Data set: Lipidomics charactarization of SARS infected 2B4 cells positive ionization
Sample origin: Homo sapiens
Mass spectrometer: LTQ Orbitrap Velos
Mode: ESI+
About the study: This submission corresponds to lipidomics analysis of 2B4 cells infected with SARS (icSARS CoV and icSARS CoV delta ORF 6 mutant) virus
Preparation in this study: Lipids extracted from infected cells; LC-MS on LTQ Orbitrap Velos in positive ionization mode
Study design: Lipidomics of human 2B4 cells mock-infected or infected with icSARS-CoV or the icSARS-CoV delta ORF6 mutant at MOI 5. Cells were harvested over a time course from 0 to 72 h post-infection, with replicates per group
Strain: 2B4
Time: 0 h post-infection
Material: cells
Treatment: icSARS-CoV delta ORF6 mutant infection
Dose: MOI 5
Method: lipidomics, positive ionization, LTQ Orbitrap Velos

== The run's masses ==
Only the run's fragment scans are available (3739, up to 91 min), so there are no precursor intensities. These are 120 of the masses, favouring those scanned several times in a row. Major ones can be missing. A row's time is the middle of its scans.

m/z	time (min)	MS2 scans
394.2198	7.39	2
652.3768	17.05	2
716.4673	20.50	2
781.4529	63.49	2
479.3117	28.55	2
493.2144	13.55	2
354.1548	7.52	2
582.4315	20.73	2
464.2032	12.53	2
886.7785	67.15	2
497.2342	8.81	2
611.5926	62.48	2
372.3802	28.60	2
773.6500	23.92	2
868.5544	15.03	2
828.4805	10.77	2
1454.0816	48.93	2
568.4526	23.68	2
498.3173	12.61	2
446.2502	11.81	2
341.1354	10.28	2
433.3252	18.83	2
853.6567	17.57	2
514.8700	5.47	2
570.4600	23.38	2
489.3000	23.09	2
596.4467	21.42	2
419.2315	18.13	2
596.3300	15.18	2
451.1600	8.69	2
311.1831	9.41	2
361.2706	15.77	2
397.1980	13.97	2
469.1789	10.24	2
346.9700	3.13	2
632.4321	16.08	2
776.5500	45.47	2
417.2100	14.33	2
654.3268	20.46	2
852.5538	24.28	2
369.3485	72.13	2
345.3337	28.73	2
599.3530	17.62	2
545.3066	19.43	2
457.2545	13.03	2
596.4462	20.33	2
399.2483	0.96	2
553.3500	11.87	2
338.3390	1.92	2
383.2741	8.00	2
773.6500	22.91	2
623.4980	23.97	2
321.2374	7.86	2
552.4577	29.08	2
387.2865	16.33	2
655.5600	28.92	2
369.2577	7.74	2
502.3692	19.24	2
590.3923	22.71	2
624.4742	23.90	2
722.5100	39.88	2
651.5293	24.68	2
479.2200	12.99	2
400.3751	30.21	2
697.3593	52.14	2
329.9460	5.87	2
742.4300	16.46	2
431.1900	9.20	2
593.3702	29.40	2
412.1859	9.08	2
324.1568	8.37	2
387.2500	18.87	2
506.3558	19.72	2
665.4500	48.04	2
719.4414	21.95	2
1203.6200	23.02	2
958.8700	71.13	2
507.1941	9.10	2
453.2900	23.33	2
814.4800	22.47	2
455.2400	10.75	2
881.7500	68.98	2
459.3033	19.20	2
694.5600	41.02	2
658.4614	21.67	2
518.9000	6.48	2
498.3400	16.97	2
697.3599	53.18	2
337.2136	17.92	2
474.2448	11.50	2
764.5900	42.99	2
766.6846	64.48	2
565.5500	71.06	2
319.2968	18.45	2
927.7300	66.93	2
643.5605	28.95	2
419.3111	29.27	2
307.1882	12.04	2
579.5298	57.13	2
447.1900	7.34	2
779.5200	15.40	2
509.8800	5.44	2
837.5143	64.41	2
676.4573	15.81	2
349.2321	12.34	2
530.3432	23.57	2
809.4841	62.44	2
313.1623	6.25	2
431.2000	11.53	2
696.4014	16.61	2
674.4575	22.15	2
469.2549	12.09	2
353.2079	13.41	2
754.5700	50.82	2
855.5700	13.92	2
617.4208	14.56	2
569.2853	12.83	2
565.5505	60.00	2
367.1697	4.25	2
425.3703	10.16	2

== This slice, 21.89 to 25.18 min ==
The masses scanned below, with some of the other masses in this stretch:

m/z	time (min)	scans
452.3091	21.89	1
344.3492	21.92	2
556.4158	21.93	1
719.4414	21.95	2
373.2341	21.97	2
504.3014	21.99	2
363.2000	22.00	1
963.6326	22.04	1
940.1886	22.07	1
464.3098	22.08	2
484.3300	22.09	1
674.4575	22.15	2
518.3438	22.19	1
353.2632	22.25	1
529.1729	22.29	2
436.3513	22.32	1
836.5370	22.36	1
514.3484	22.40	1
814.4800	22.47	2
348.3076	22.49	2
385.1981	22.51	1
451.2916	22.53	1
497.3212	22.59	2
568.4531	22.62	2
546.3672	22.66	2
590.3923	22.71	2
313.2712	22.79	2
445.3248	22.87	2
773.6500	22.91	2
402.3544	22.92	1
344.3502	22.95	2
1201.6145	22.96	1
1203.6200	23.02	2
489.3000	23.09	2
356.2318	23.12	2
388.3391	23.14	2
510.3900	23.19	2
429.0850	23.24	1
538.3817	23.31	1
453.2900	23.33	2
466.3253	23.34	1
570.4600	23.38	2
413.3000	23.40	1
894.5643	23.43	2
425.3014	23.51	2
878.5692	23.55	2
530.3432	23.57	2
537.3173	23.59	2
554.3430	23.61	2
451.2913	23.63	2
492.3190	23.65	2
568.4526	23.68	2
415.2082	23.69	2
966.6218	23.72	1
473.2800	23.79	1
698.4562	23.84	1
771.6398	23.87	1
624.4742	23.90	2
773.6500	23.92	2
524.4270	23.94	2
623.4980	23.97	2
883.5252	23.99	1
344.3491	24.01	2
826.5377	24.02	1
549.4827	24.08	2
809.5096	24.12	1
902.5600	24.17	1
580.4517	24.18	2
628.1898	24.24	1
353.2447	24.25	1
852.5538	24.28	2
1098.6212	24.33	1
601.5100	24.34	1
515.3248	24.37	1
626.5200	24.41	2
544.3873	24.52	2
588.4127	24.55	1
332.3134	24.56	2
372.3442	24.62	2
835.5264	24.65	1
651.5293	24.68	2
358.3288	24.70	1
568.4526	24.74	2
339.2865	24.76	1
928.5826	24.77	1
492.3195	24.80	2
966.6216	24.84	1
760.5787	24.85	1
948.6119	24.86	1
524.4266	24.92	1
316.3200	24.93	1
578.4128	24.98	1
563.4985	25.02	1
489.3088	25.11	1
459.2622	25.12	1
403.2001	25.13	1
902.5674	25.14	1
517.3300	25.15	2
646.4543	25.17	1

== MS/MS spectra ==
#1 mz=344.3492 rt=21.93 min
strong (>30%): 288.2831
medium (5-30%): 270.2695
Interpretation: Best ion formula, uncertain: C21H46NO2+. Much of the strong signal is not assigned to this ion.

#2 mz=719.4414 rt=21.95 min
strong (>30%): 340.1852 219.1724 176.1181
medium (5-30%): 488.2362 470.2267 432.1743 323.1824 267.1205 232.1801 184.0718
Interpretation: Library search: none. Formula candidates: C39H63N2O10+ 0.23.

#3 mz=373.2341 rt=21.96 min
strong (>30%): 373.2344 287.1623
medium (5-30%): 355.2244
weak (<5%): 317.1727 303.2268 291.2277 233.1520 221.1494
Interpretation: The ion is C23H33O4+. Estimated probability 0.99.
Peak formulas, by exact mass: 373.2344 C23H33O4+ precursor; 355.2244 C23H31O3+ (H2O lost); 317.1727 C19H25O4+ (C4H8 lost); 287.1623 C18H23O3+ (C5H10O lost); 233.1520 C15H21O2+

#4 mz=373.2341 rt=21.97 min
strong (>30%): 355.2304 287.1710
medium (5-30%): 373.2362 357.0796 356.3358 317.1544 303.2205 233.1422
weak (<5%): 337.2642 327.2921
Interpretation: Best ion formula, uncertain: C23H33O4+. A better scan would help confirm this. Much of the strong signal is not assigned to this ion.

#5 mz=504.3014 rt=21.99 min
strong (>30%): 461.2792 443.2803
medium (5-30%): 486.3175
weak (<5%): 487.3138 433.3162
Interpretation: The ion is C23H48NNaO7P+. A better scan would help confirm this. Much of the strong signal is not assigned to this ion.

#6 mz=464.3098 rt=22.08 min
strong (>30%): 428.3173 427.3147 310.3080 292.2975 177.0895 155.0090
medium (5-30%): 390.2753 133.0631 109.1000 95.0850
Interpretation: Likely formula C23H46NO6P ([M+H]+, ion C23H47NO6P+). Estimated probability 0.73. Class: Glycerophospholipids.
Peak formulas, by exact mass: 390.2753 C20H41NO4P+ (C3H6O2 lost); 310.3080 C20H40NO+; 292.2975 C20H38N+; 177.0895 C11H13O2+; 155.0090 C3H8O5P+; 133.0631 C9H9O+; 109.1000 C8H13+; 95.0850 C7H11+

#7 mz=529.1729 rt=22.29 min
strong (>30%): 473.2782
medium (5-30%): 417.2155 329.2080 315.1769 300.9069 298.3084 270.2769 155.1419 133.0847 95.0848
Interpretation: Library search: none. Formula: undetermined. Low-mass fragments fit 155.1419 C10H19O+, 133.0847 C6H13O3+, 95.0848 C7H11+.

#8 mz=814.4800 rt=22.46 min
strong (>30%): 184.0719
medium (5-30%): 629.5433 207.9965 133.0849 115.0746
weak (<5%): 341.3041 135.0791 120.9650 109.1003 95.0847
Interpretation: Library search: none. Formula: undetermined. Low-mass fragments fit 133.0849 C6H13O3+, 115.0746 C6H11O2+.

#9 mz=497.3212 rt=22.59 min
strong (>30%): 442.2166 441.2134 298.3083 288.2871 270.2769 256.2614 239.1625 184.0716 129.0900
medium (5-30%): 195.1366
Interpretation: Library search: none. Formula: undetermined. Low-mass fragments fit 129.0900 C7H13O2+.

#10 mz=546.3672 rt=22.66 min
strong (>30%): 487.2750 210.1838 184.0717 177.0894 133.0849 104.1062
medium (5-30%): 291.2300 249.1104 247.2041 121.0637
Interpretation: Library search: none. Formula: undetermined. Low-mass fragments fit 133.0849 C6H13O3+, 121.0637 C8H9O+, 104.1062 C5H14NO+. Commonly read as 133.0849 (polyethylene glycol unit), 104.1062 (choline), though other structures fit.

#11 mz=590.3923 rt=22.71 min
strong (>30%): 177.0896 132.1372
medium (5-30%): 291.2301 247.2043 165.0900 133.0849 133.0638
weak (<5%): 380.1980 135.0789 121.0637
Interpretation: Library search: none. Formula: undetermined. Low-mass fragments fit 133.0849 C6H13O3+, 132.1372 C7H18NO+. Commonly read as 133.0849 (polyethylene glycol unit), though other structures fit.

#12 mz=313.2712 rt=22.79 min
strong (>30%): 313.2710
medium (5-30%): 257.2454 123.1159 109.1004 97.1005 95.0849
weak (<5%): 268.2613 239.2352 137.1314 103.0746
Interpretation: Probably MG 16:0, C19H38O4, as [M+H-H2O]+. Estimated probability 0.73.
Peak formulas, by exact mass: 313.2710 C19H37O3+ precursor; 257.2454 C16H33O2+ (C3H4O lost); 239.2352 C16H31O+ (C3H6O2 lost); 137.1314 C10H17+; 123.1159 C9H15+; 109.1004 C8H13+; 103.0746 C5H11O2+; 97.1005 C7H13+; 95.0849 C7H11+

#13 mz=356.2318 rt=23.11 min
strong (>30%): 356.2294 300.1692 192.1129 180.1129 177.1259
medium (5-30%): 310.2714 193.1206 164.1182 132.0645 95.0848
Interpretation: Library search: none. Formula: undetermined. Mass differences fit C4H8 to 300.1692. Low-mass fragments fit 132.0645 C5H10NO3+, 95.0848 C7H11+.

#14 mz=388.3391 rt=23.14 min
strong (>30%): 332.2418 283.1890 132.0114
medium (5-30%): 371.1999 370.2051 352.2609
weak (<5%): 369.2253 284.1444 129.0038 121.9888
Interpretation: The ion is C22H46NO4+. A better scan would help confirm this. Much of the strong signal is not assigned to this ion.

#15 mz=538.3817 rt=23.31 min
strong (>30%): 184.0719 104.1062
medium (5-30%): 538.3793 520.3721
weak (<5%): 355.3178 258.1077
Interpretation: Fragments are those of a lysophosphatidylcholine. Mass fits LPC 19:0, C27H56NO7P, as [M+H]+.
Peak formulas, by exact mass: 538.3793 C27H57NO7P+ precursor; 520.3721 C27H55NO6P+ (H2O lost); 184.0719 C5H15NO4P+; 104.1062 C5H14NO+

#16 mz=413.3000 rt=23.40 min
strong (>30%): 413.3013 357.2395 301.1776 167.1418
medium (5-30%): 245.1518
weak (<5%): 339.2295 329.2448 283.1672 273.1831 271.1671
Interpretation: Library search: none. Formula candidates: C27H41O3+ 0.88. Assuming C27H41O3+: fragments: 357.2395 C23H33O3+, 339.2295 C23H31O2+, 301.1776 C19H25O3+, 283.1672 C19H23O2+, 271.1671 C18H23O2+, 245.1518 C16H21O2+, 167.1418 C11H19O+.

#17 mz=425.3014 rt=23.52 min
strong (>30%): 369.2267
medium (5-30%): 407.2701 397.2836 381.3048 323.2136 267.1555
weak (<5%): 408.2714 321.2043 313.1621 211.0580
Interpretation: The ion is C28H41O3+. A better scan would help confirm this. Much of the strong signal is not assigned to this ion.

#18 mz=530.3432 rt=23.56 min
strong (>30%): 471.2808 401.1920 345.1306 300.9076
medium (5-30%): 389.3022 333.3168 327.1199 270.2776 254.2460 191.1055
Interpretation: Best ion formula, uncertain: C31H48NO6+. Estimated probability 0.70.
Peak formulas, by exact mass: 401.1920 C23H29O6+; 389.3022 C25H41O3+; 345.1306 C19H21O6+; 270.2776 C17H36NO+; 254.2460 C16H32NO+; 191.1055 C12H15O2+

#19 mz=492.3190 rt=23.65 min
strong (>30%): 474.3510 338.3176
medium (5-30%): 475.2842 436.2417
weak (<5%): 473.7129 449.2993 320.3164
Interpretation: Best ion formula, uncertain: C28H47NO4P+. This ion alone may not settle the call. Much of the strong signal is not assigned to this ion.

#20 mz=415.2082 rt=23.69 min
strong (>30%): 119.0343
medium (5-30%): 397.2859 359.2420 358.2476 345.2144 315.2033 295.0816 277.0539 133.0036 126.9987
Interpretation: Best ion formula, uncertain: C24H31O6+. A better scan would help confirm this.

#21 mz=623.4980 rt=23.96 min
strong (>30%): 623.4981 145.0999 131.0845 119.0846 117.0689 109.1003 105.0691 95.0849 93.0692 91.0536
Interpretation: The ion is C41H67O4+. Estimated probability 0.98. Class: Glycerolipids.
Peak formulas, by exact mass: 623.4981 C41H67O4+ precursor; 145.0999 C11H13+; 131.0845 C10H11+; 119.0846 C9H11+; 117.0689 C9H9+; 109.1003 C8H13+; 105.0691 C8H9+; 95.0849 C7H11+; 93.0692 C7H9+; 91.0536 C7H7+

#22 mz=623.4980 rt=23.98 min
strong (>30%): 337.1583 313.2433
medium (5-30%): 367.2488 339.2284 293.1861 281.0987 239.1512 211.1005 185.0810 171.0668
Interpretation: The ion is C41H67O4+. A better scan would help confirm this. Much of the strong signal is not assigned to this ion.

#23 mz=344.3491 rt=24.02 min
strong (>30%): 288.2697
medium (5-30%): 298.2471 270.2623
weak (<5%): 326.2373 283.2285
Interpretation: The ion is C21H46NO2+. A better scan would help confirm this. Much of the strong signal is not assigned to this ion.

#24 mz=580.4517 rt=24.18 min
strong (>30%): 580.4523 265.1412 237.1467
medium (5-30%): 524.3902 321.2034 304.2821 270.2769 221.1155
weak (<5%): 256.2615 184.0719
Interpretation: Level 4: C34H62NO6+.
Peak formulas, by exact mass: 580.4523 C34H62NO6+ precursor; 524.3902 C30H54NO6+ (C4H8 lost); 321.2034 C19H29O4+; 304.2821 C17H38NO3+; 270.2769 C17H36NO+; 265.1412 C15H21O4+; 237.1467 C14H21O3+; 221.1155 C13H17O3+

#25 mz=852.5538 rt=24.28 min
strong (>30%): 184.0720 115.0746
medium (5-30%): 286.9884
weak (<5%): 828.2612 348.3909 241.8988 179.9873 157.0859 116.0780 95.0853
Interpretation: Best ion formula, uncertain: C43H83NO13P+. A better scan would help confirm this. Estimated probability 0.72.
Peak formulas, by exact mass: 286.9884 C9H5NO10+•; 184.0720 C5H15NO4P+; 115.0746 C6H11O2+

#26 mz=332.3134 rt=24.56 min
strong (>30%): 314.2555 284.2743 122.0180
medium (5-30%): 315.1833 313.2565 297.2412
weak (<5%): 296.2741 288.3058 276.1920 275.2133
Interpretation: Best ion formula, uncertain: C19H42NO3+. A better scan would help confirm this.

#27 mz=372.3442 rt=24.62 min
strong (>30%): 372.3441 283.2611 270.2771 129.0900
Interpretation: Best ion formula, uncertain: C22H46NO3+. Estimated probability 0.88.
Peak formulas, by exact mass: 372.3441 C22H46NO3+ precursor; 283.2611 C18H35O2+ (C4H11NO lost); 270.2771 C17H36NO+; 129.0900 C7H13O2+

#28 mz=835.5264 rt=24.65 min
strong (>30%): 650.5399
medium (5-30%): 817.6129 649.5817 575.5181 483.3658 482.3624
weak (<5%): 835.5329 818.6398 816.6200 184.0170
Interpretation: Best ion formula, uncertain: C48H76NaO10+. Estimated probability 0.59.
Peak formulas, by exact mass: 835.5329 C48H76NaO10+ precursor; 483.3658 C28H51O6+

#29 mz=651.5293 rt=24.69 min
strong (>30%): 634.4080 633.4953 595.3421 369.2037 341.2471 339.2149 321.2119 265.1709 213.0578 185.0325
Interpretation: The ion is C43H71O4+. A better scan would help confirm this. Much of the strong signal is not assigned to this ion.

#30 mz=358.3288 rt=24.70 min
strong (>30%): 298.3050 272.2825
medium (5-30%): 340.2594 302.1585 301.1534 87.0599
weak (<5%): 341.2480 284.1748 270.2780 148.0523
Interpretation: Best ion formula, uncertain: C21H44NO3+. A better scan would help confirm this.

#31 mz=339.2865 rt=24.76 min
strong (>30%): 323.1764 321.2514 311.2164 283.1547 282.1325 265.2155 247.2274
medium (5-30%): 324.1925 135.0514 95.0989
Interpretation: Best ion formula, uncertain: C21H39O3+. A better scan would help confirm this. Much of the strong signal is not assigned to this ion.

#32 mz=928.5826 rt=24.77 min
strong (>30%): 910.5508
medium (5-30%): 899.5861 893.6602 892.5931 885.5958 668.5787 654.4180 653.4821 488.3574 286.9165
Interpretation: Best ion formula, uncertain: C49H87NO13P+. A better scan would help confirm this. Estimated probability 0.73.
Peak formulas, by exact mass: 910.5508 C49H83O13P+•; 668.5787 C40H78NO6+; 654.4180 C35H60NO10+; 653.4821 C37H67NO8+•

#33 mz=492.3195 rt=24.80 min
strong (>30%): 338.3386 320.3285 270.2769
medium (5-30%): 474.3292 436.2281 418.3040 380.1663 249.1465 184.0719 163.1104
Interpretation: Best ion formula, uncertain: C28H47NO4P+. This ion alone may not settle the call. Estimated probability 0.61.
Peak formulas, by exact mass: 338.3386 C22H44NO+; 320.3285 C22H42N+; 270.2769 C17H36NO+; 184.0719 C5H15NO4P+; 163.1104 C11H15O+

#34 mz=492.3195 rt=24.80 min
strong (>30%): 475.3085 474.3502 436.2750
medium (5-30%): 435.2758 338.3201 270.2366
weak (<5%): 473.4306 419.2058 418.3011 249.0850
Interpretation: Best ion formula, uncertain: C28H47NO4P+. This ion alone may not settle the call. Much of the strong signal is not assigned to this ion.

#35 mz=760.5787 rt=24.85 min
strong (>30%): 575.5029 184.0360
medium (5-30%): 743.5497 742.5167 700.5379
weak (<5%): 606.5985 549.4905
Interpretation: Probably PC 34:1, C42H82NO8P, as [M+H]+. Estimated probability 0.84.
Peak formulas, by exact mass: 575.5029 C40H65NO+•; 184.0360 C4H11NO5P+

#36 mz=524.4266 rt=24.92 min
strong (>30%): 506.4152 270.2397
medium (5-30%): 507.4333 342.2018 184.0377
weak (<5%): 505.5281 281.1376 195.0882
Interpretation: Best ion formula, uncertain: C31H58NO5+. A better scan would help confirm this. Estimated probability 0.76.
Peak formulas, by exact mass: 506.4152 C31H56NO4+ (H2O lost); 270.2397 C16H32NO2+

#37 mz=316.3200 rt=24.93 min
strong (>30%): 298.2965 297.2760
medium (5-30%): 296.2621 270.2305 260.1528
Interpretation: Best ion formula, uncertain: C19H42NO2+. A better scan would help confirm this.

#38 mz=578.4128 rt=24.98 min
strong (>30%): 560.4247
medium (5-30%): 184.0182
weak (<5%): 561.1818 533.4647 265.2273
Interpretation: The ion is C30H61NO7P+. A better scan would help confirm this. Much of the strong signal is not assigned to this ion.

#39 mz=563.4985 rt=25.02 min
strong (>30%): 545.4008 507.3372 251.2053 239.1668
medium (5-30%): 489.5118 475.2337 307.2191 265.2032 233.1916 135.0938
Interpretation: Best ion formula, uncertain: C36H67O4+. A better scan would help confirm this.

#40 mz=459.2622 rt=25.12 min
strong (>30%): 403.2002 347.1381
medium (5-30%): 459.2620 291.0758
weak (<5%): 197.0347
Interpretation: Best ion formula, uncertain: C27H40O4P+. Estimated probability 0.54.
Peak formulas, by exact mass: 459.2620 C27H40O4P+ precursor; 403.2002 C23H32O4P+ (C4H8 lost); 347.1381 C19H24O4P+; 291.0758 C15H16O4P+

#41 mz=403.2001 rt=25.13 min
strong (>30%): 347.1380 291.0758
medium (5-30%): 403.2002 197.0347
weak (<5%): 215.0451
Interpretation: Best ion formula, uncertain: C23H32O4P+. Estimated probability 0.60.
Candidates for C23H31O4P [M+H]+, with the chance of each: 0.31 Cc1cc2c(c(C(C)(C)C)c1)OP(=O)(O)Oc1c(cc(C)cc1C(C)(C)C)C2; 0.69 none of these
Peak formulas, by exact mass: 403.2002 C23H32O4P+ precursor; 347.1380 C19H24O4P+ (C4H8 lost); 291.0758 C15H16O4P+; 197.0347 C9H10O3P+

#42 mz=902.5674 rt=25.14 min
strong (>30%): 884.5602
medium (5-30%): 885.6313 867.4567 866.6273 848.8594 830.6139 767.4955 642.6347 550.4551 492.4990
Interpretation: Best ion formula, uncertain: C47H85NO13P+. This ion alone may not settle the call. Estimated probability 0.77.
Peak formulas, by exact mass: 884.5602 C47H83NO12P+ (H2O lost); 767.4955 C46H72O7P+; 550.4551 C30H65NO5P+

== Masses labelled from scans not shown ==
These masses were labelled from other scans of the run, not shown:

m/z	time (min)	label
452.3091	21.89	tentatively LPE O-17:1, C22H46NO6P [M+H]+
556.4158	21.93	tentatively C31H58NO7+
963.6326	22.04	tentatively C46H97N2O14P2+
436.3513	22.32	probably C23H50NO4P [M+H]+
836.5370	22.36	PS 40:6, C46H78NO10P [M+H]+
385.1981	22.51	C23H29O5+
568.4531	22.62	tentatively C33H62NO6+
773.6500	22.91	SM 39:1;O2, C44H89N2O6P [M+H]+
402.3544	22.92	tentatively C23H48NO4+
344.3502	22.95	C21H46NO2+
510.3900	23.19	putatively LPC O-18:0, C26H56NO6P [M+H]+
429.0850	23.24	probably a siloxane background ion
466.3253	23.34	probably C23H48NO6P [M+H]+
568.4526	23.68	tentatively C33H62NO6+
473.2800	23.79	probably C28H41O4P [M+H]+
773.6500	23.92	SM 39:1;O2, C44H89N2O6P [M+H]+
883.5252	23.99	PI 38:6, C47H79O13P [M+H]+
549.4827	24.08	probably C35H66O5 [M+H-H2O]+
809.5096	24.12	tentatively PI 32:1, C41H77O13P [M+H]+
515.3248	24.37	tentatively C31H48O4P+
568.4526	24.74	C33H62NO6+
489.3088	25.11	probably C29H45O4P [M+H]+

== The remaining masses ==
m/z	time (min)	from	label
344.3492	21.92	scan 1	tentatively C21H46NO2+ (the spectrum may be mixed)
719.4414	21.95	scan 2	unassigned
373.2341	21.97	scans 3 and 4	C23H33O4+
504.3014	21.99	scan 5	probably C23H48NNaO7P+ (the spectrum may be mixed)
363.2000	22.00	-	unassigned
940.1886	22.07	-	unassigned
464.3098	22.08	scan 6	probably C23H46NO6P [M+H]+
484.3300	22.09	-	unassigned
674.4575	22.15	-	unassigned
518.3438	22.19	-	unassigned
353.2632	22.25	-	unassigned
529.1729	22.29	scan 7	unassigned
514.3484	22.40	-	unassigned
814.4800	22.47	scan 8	unassigned
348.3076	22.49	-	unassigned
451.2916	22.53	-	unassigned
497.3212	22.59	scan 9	unassigned
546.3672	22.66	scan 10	unassigned
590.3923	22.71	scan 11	unassigned
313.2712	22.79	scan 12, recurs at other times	likely MG 16:0, C19H38O4 [M+H-H2O]+ (perhaps background, or a peak's tail)
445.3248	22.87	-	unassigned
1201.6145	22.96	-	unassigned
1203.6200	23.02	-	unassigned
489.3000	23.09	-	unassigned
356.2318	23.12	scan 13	unassigned
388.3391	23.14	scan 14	probably C22H46NO4+ (the spectrum may be mixed)
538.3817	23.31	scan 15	LPC 19:0, C27H56NO7P [M+H]+
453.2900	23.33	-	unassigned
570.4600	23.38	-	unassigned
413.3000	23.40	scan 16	unassigned
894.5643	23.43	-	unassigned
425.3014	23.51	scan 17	probably C28H41O3+ (the spectrum may be mixed)
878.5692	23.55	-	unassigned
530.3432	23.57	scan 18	tentatively C31H48NO6+
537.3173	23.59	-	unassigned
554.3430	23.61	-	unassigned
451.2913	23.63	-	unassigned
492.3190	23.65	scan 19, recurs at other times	tentatively C28H47NO4P+ (the spectrum may be mixed) (perhaps background, or a peak's tail)
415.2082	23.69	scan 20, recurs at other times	tentatively C24H31O6+ (perhaps background, or a peak's tail)
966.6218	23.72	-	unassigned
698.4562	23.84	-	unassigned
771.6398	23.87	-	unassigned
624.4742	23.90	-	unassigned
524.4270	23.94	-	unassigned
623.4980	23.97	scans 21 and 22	C41H67O4+
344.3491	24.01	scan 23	probably C21H46NO2+ (the spectrum may be mixed)
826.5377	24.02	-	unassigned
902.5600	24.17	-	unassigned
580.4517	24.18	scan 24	C34H62NO6+
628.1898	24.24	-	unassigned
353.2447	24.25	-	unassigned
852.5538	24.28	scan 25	tentatively C43H83NO13P+
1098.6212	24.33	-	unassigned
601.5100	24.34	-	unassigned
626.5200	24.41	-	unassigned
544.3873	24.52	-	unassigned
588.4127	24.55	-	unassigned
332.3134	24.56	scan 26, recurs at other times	tentatively C19H42NO3+ (perhaps background, or a peak's tail)
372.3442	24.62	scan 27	tentatively C22H46NO3+
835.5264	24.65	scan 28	tentatively C48H76NaO10+
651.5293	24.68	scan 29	probably C43H71O4+ (the spectrum may be mixed)
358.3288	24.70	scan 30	tentatively C21H44NO3+
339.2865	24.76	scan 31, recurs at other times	tentatively C21H39O3+ (the spectrum may be mixed) (perhaps background, or a peak's tail)
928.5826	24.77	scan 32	tentatively C49H87NO13P+
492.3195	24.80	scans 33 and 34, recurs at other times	tentatively C28H47NO4P+ (perhaps background, or a peak's tail)
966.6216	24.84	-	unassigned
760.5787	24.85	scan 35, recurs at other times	likely PC 34:1, C42H82NO8P [M+H]+ (perhaps background, or a peak's tail)
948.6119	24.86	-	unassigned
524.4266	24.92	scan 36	tentatively C31H58NO5+
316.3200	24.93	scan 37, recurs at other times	tentatively C19H42NO2+ (perhaps background, or a peak's tail)
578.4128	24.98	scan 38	probably C30H61NO7P+ (the spectrum may be mixed)
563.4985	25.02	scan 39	tentatively C36H67O4+
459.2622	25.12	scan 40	tentatively C27H40O4P+
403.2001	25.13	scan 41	tentatively C23H32O4P+
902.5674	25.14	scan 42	tentatively C47H85NO13P+
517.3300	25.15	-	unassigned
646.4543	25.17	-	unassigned